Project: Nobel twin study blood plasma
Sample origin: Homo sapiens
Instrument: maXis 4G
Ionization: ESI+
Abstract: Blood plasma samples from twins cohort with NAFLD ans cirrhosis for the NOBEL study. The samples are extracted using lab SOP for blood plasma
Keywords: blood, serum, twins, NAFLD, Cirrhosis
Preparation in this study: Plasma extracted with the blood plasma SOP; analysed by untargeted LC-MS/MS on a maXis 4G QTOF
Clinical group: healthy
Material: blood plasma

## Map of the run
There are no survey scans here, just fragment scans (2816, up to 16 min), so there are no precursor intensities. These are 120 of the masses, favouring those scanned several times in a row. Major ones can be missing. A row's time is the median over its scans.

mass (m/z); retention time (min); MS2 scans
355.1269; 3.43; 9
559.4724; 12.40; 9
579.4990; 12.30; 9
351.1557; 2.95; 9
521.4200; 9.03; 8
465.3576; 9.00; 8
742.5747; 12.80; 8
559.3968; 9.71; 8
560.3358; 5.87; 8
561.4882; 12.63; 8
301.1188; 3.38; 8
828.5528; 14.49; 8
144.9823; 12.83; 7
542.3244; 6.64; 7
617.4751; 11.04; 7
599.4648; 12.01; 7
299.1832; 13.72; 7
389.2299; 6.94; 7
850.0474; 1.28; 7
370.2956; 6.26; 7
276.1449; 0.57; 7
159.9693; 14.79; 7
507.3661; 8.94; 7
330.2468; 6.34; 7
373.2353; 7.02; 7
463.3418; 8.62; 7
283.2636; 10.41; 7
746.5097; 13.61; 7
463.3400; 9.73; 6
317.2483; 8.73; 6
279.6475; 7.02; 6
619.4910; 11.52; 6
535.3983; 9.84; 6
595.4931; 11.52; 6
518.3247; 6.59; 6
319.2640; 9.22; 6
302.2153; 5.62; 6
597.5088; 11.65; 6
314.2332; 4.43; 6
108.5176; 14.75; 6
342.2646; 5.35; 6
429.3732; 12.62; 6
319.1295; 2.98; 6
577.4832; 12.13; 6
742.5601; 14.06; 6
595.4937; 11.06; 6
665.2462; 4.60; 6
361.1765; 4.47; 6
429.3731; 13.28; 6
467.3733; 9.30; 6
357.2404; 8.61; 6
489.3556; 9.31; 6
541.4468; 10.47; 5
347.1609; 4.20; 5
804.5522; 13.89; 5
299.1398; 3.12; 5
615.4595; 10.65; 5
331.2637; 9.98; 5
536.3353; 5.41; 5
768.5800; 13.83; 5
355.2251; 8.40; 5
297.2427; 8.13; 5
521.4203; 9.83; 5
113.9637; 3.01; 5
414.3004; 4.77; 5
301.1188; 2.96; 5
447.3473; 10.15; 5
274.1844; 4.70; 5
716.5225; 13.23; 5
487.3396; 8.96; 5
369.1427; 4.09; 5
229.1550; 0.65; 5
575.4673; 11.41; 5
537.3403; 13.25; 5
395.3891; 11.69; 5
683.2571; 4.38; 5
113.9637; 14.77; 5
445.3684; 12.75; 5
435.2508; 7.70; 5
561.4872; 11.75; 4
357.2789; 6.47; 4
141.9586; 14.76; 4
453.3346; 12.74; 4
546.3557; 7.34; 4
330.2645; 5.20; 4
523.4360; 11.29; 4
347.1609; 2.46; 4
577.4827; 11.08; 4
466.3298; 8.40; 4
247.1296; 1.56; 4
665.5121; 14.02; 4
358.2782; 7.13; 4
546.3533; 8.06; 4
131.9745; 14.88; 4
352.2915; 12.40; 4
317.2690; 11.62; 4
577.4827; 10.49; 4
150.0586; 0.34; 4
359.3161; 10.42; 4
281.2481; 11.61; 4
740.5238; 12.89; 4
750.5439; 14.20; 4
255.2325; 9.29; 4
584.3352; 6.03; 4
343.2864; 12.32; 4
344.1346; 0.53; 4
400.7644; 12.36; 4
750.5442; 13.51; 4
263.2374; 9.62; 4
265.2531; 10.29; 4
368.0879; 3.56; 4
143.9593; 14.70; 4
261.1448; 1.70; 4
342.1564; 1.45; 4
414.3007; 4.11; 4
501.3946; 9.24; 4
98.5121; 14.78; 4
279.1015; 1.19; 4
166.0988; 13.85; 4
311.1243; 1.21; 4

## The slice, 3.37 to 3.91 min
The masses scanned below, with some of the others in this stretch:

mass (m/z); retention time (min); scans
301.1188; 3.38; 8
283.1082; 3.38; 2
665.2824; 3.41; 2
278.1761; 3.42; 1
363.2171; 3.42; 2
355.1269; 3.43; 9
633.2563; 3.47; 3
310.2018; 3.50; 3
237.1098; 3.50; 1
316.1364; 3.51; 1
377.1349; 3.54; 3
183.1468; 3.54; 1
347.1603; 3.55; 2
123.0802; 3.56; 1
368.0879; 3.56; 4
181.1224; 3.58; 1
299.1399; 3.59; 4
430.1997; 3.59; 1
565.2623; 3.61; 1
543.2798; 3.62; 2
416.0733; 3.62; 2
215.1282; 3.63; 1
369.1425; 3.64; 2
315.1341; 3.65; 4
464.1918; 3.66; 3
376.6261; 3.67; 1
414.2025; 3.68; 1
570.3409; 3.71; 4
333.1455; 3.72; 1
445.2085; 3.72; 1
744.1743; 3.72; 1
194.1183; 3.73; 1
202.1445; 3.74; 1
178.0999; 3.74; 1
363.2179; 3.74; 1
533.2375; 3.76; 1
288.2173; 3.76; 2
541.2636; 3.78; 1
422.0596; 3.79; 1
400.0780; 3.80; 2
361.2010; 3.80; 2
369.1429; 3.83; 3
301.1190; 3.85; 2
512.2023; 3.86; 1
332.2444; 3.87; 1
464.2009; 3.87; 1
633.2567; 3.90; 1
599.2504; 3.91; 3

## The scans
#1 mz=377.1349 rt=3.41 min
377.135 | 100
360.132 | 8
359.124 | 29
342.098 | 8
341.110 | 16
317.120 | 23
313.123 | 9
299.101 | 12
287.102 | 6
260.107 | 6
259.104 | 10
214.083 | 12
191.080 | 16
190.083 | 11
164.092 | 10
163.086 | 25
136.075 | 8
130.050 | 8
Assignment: Best ion formula, uncertain: C18H21N2O7+. Confidence 0.57.
Fragment ions: 130.050: C5H8NO3+ | 136.075: C8H10NO+ | 163.086: C9H11N2O+ | 214.083: C10H14O5+• | 259.104: C11H17NO6+• | 287.102: C15H15N2O4+ | 299.101: C13H17NO7+• | 342.098: C18H16NO6+ | 359.124: C18H19N2O6+ | 360.132: C18H20N2O6+• | 377.135: C18H21N2O7+ precursor

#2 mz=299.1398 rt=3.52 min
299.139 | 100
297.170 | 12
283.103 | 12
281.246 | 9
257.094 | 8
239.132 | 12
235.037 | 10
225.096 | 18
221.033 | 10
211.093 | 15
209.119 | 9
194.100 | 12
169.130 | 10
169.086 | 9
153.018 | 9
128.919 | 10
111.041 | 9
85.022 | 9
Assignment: Best ion formula, uncertain: C17H19N2O3+. A better scan would help confirm this.

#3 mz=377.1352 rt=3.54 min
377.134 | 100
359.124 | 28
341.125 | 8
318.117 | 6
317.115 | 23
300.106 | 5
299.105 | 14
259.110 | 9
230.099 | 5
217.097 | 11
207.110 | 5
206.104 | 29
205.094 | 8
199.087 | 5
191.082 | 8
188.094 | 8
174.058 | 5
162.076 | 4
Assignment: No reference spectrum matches. No formula scored well. Mass differences fit H2O to 359.124. Low-mass fragments fit 162.076 C6H12NO4+.

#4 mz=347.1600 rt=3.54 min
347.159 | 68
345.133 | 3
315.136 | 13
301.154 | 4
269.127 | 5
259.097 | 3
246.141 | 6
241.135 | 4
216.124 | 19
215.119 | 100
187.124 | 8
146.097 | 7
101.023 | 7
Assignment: Likely formula C18H22N2O5 ([M+H]+, ion C18H23N2O5+). Confidence 0.86.
Fragment ions: 101.023: C4H5O3+ | 146.097: C10H12N+ | 215.119: C13H15N2O+ | 241.135: C15H17N2O+ | 269.127: C16H17N2O2+ | 301.154: C17H21N2O3+ | 347.159: C18H23N2O5+ precursor

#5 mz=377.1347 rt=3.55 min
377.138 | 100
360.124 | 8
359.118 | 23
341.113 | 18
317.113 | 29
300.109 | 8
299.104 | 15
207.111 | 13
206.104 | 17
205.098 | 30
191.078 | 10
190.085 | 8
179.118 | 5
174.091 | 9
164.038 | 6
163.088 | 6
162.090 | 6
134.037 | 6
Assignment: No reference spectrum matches. No formula scored well. Mass differences fit 2 H2O to 341.113, C2H4O2 to 317.113.

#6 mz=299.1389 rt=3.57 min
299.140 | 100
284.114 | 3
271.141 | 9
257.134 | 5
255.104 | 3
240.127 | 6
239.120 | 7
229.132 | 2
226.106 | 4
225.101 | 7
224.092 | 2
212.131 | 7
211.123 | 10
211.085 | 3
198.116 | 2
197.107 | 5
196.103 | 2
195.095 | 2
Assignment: Best ion formula, uncertain: C17H19N2O3+. A better scan would help confirm this.

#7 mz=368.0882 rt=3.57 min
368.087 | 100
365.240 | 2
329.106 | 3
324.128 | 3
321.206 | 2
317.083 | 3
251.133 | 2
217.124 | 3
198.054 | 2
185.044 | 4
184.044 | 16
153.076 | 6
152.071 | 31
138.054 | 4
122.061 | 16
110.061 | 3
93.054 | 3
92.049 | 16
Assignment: Likely Pantoprazole sulfide, COc1ccnc(CSc2nc3ccc(OC(F)F)cc3[nH]2)c1OC (C16H15F2N3O3S, [M+H]+). Confidence 0.82.
Possible structures for C16H15F2N3O3S [M+H]+ (probability): 0.82 Pantoprazole sulfide, COc1ccnc(CSc2nc3ccc(OC(F)F)cc3[nH]2)c1OC | 0.18 none of these
Fragment ions: 92.049: C6H6N+ | 138.054: C7H8NO2+ (piece *c1nccc(OC)c1OC) | 317.083: C15H15N3O3S+• | 368.087: C16H16F2N3O3S+ precursor

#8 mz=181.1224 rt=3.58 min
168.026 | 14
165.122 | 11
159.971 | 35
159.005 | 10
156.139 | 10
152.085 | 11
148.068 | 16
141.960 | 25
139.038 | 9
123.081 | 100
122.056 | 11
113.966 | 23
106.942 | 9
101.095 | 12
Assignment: Best ion formula, uncertain: C11H17O2+.

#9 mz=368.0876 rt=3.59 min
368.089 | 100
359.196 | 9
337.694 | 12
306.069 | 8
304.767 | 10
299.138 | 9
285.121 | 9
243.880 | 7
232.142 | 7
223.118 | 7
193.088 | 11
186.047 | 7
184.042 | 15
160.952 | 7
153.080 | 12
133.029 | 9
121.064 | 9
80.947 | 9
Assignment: [M+H]+ of C16H15F2N3O3S; a weak lead is Pantoprazole sulfide, COc1ccnc(CSc2nc3ccc(OC(F)F)cc3[nH]2)c1OC or something close to it.

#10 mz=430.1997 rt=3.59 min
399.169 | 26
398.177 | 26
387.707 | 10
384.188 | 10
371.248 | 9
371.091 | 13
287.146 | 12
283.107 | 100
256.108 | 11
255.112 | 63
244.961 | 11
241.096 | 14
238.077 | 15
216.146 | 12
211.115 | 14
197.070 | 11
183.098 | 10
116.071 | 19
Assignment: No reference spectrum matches. No formula scored well. Low-mass fragments fit 116.071 C5H10NO2+.

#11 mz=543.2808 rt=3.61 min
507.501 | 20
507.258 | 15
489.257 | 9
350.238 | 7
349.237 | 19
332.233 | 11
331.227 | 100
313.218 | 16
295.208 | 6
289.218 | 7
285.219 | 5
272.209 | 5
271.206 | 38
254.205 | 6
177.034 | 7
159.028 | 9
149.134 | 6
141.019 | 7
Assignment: Likely formula C27H42O11 ([M+H]+, ion C27H43O11+). Confidence 0.80.
Possible structures for C27H42O11 [M+H]+ (probability): 0.14 Cortolone-3-glucuronide, CC12CC(OC3OC(C(=O)O)C(O)C(O)C3O)CCC1CCC1C2C(=O)CC2(C)C1CCC2(O)C(O)CO | 0.05 CC12CCC(OC3OC(C(=O)O)C(O)C(O)C3O)CC1CCC1C2C(=O)CC2(C)C1CCC2(O)C(O)CO | 0.81 none of these
Fragment ions: 141.019: C6H5O4+ | 159.028: C6H7O5+ | 271.206: C19H27O+ | 331.227: C21H31O3+ | 349.237: C21H33O4+ | 507.258: C27H39O9+

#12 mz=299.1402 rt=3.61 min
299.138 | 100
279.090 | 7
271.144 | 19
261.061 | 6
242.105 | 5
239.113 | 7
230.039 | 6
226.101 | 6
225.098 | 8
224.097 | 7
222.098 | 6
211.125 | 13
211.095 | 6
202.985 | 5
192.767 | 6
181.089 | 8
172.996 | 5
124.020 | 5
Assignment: Best ion formula, uncertain: C17H19N2O3+. A better scan would help confirm this.

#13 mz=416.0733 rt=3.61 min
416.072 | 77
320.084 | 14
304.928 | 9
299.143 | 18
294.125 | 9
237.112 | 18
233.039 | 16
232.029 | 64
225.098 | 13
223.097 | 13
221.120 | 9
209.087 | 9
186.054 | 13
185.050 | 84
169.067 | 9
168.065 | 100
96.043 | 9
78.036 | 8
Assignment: Best ion formula, uncertain: C16H16F2N3O6S+. Confidence 0.72.
Fragment ions: 78.036: C2H5FNO+ | 185.050: C11H6FN2+ | 232.029: C5H11FNO6S+ | 237.112: C11H15N3O3+• | 320.084: C15H12F2N3O3+ | 416.072: C16H16F2N3O6S+ precursor

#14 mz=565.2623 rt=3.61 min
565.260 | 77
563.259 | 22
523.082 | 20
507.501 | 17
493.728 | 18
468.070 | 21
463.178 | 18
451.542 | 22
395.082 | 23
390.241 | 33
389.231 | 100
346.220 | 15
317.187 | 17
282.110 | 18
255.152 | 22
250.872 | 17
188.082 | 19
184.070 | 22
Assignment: Comes out with scan 11, and together they fit one molecule, C27H42O11, as [M+H]+ there and [M+Na]+ here. The ion is then C27H42NaO11+.

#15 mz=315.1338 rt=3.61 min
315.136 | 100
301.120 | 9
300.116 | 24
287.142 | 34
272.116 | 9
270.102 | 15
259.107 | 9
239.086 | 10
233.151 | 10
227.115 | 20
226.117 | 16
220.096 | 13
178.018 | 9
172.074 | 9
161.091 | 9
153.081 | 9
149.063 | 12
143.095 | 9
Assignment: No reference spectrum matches. No formula scored well. Mass differences fit C6H10O5 to 153.081. Low-mass fragments fit 161.091 C6H13N2O3+.

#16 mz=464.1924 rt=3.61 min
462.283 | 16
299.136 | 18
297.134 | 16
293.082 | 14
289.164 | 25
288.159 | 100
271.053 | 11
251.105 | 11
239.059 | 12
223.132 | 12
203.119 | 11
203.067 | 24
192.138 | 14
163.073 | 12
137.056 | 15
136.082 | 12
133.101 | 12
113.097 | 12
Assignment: Best ion formula, uncertain: C23H30NO9+. A better scan would help confirm this.

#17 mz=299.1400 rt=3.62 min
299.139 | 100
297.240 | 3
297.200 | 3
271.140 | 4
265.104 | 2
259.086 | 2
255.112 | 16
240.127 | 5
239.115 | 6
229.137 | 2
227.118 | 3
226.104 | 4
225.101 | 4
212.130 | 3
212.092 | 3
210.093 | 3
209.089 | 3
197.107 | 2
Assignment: Best ion formula, uncertain: C17H19N2O3+.

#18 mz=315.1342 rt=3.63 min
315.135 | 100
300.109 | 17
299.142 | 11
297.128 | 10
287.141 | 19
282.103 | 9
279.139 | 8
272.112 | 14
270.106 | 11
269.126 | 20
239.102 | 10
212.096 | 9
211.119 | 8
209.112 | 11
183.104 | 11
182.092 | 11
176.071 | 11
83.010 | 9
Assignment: Likely formula C17H18N2O4 ([M+H]+, ion C17H19N2O4+).

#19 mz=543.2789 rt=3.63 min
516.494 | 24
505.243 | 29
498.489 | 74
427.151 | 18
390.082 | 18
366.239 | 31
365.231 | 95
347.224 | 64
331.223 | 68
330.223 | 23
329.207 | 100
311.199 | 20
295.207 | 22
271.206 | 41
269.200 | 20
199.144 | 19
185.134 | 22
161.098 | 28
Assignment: The ion is C27H43O11+. A better scan would help confirm this. Some main peaks are unassigned, so the spectrum may be mixed.

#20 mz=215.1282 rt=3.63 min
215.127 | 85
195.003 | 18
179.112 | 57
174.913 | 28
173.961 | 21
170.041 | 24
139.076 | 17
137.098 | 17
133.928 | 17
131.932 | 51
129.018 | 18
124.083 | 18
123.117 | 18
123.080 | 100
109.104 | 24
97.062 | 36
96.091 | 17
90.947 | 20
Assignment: Best ion formula, uncertain: C11H19O4+. Some main peaks are unassigned, so the spectrum may be mixed.

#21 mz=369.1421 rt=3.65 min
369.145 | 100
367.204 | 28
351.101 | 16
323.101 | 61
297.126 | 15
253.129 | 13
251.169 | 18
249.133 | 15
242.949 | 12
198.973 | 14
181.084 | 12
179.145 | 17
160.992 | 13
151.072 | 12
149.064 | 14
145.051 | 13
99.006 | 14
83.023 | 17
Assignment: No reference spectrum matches. No formula scored well. Low-mass fragments fit 145.051 C7H5N4+, 83.023 C3H3N2O+.

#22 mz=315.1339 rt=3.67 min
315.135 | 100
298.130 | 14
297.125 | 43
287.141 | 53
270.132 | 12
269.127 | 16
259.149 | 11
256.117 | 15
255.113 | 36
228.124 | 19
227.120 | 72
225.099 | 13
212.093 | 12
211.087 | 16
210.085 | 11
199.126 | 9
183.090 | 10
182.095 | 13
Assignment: The ion is C17H19N2O4+. A better scan would help confirm this.

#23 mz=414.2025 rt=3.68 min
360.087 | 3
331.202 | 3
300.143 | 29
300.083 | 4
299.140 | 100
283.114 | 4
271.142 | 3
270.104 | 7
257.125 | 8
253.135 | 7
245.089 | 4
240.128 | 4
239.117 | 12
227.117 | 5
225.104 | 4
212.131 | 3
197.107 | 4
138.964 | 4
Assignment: Best ion formula, uncertain: C22H28N3O5+. Confidence 0.61.
Possible structures (probability): 0.22 O=C(O)C1CCCN1C(=O)CCCCCN1C(=O)C2Cc3ccccc3CN2C1=O as [M+H]+ | 0.05 O=C(Nc1ccc(Oc2ccc(NC(=O)C3CCCO3)cc2)cc1)C1CCCO1 as [M+NH4]+ | 0.73 none of these
Fragment ions: 197.107: C13H13N2+ | 227.117: C14H15N2O+ | 299.140: C17H19N2O3+

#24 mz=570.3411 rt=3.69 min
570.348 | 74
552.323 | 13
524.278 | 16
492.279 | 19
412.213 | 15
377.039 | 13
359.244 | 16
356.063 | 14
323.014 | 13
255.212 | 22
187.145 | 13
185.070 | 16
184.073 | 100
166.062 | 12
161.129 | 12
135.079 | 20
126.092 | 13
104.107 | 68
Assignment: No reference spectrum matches. No formula scored well. Low-mass fragments fit 161.129 C7H17N2O2+, 104.107 C5H14NO+.

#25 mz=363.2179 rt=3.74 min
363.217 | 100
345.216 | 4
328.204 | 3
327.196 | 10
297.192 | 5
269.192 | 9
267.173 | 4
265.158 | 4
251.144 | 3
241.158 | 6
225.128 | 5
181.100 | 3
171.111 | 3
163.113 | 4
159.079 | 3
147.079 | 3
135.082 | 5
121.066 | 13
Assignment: Likely formula C21H30O5 ([M+H]+, ion C21H31O5+).

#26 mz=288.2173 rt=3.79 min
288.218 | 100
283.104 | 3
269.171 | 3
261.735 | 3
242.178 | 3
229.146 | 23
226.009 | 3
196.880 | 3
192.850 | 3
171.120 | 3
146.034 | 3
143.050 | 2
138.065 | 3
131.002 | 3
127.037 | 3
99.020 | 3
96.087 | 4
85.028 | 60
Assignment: The ion is C15H30NO4+. Confidence 1.00.
Fragment ions: 85.028: C4H5O2+ | 288.218: C15H30NO4+ precursor

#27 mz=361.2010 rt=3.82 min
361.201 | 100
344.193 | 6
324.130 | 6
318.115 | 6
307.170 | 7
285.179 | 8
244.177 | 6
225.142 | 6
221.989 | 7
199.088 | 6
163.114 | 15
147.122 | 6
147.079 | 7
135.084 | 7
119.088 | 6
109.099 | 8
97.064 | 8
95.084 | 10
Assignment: Best ion formula, uncertain: C21H29O5+.

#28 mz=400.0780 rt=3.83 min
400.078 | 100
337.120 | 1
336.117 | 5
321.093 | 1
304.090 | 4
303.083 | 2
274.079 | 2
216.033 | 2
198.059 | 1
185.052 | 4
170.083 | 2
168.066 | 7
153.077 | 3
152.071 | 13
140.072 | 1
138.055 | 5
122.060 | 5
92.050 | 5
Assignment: Likely COc1ccnc(CS(=O)(=O)c2nc3ccc(OC(F)F)cc3[nH]2)c1OC (C16H15F2N3O5S, [M+H]+). Confidence 0.81.
Possible structures for C16H15F2N3O5S [M+H]+ (probability): 0.81 COc1ccnc(CS(=O)(=O)c2nc3ccc(OC(F)F)cc3[nH]2)c1OC | 0.19 none of these
Fragment ions: 138.055: C7H8NO2+ (piece *c1nccc(OC)c1OC) | 140.072: C4H11FNO3+ | 185.052: C8H7F2N2O+ (piece *c1nc2ccc(OC(F)F)cc2[nH]1) | 216.033: C8H10NO4S+ (piece *S(=O)(=O)Cc1nccc(OC)c1OC) | 274.079: C14H10F2N3O+ | 303.083: C15H14FN3OS+• | 304.090: C15H12F2N3O2+ | 336.117: C16H16F2N3O3+ | 400.078: C16H16F2N3O5S+ precursor

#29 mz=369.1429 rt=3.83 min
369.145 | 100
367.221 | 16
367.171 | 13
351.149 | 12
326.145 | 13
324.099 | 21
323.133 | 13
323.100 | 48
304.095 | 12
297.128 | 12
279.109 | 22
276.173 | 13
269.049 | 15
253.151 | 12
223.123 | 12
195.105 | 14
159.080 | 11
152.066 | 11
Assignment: Best ion formula, uncertain: C20H21N2O5+. A better scan would help confirm this.

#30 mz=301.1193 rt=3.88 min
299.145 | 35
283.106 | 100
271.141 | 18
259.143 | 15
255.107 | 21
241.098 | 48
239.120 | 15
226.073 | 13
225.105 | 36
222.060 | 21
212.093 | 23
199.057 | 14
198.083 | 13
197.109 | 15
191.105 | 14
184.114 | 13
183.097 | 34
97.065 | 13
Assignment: Best ion formula, uncertain: C16H17N2O4+.

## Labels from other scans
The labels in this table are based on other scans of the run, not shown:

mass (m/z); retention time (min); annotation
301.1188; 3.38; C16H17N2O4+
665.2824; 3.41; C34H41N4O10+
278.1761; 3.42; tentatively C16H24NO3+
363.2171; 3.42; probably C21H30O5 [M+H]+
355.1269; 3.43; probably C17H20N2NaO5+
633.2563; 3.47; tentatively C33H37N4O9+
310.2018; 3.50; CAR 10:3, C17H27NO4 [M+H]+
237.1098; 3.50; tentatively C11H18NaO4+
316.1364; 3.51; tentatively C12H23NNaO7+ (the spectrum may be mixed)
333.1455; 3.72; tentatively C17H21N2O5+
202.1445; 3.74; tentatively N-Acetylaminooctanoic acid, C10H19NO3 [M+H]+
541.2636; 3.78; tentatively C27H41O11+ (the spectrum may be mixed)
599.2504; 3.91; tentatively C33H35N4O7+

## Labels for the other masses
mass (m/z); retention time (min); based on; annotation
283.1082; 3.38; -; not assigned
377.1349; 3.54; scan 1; tentatively C18H21N2O7+
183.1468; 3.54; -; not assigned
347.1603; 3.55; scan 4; probably C18H22N2O5 [M+H]+
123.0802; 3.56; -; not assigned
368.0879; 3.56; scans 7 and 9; likely Pantoprazole sulfide, C16H15F2N3O3S [M+H]+
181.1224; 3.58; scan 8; tentatively C11H17O2+
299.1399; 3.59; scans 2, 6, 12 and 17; tentatively C17H19N2O3+
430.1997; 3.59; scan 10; not assigned
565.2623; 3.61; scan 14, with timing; probably [M+Na]+ of the molecule that gives 543.2798 (C27H42O11)
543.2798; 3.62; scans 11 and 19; probably C27H42O11 [M+H]+
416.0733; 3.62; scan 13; tentatively C16H16F2N3O6S+
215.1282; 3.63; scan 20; tentatively C11H19O4+ (the spectrum may be mixed)
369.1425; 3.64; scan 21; not assigned
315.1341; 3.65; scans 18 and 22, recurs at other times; probably C17H18N2O4 [M+H]+ (perhaps background, or a peak's tail)
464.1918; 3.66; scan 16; tentatively C23H30NO9+
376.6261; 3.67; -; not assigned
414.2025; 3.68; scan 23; tentatively C22H28N3O5+
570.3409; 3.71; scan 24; not assigned
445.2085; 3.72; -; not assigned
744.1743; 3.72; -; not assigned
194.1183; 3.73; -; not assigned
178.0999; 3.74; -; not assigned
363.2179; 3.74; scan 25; probably C21H30O5 [M+H]+
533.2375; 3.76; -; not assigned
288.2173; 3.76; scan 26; C15H30NO4+
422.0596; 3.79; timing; probably [M+Na]+ of the molecule that gives 400.0780 (C16H15F2N3O5S)
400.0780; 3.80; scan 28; likely COc1ccnc(CS(=O)(=O)c2nc3ccc(OC(F)F)cc3[nH]2)c1OC, C16H15F2N3O5S [M+H]+
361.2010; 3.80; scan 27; tentatively C21H29O5+
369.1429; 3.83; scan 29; tentatively C20H21N2O5+
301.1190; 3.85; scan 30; tentatively C16H17N2O4+
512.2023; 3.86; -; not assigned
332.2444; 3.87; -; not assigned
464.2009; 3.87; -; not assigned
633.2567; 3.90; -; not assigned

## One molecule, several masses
- At 3.62 min, 2 masses probably come from one molecule, C27H42O11: 543.2798 [M+H]+ and 565.2623 [M+Na]+.
- At 3.80 min, 2 masses probably come from one molecule, likely COc1ccnc(CS(=O)(=O)c2nc3ccc(OC(F)F)cc3[nH]2)c1OC (C16H15F2N3O5S): 400.0780 [M+H]+ and 422.0596 [M+Na]+.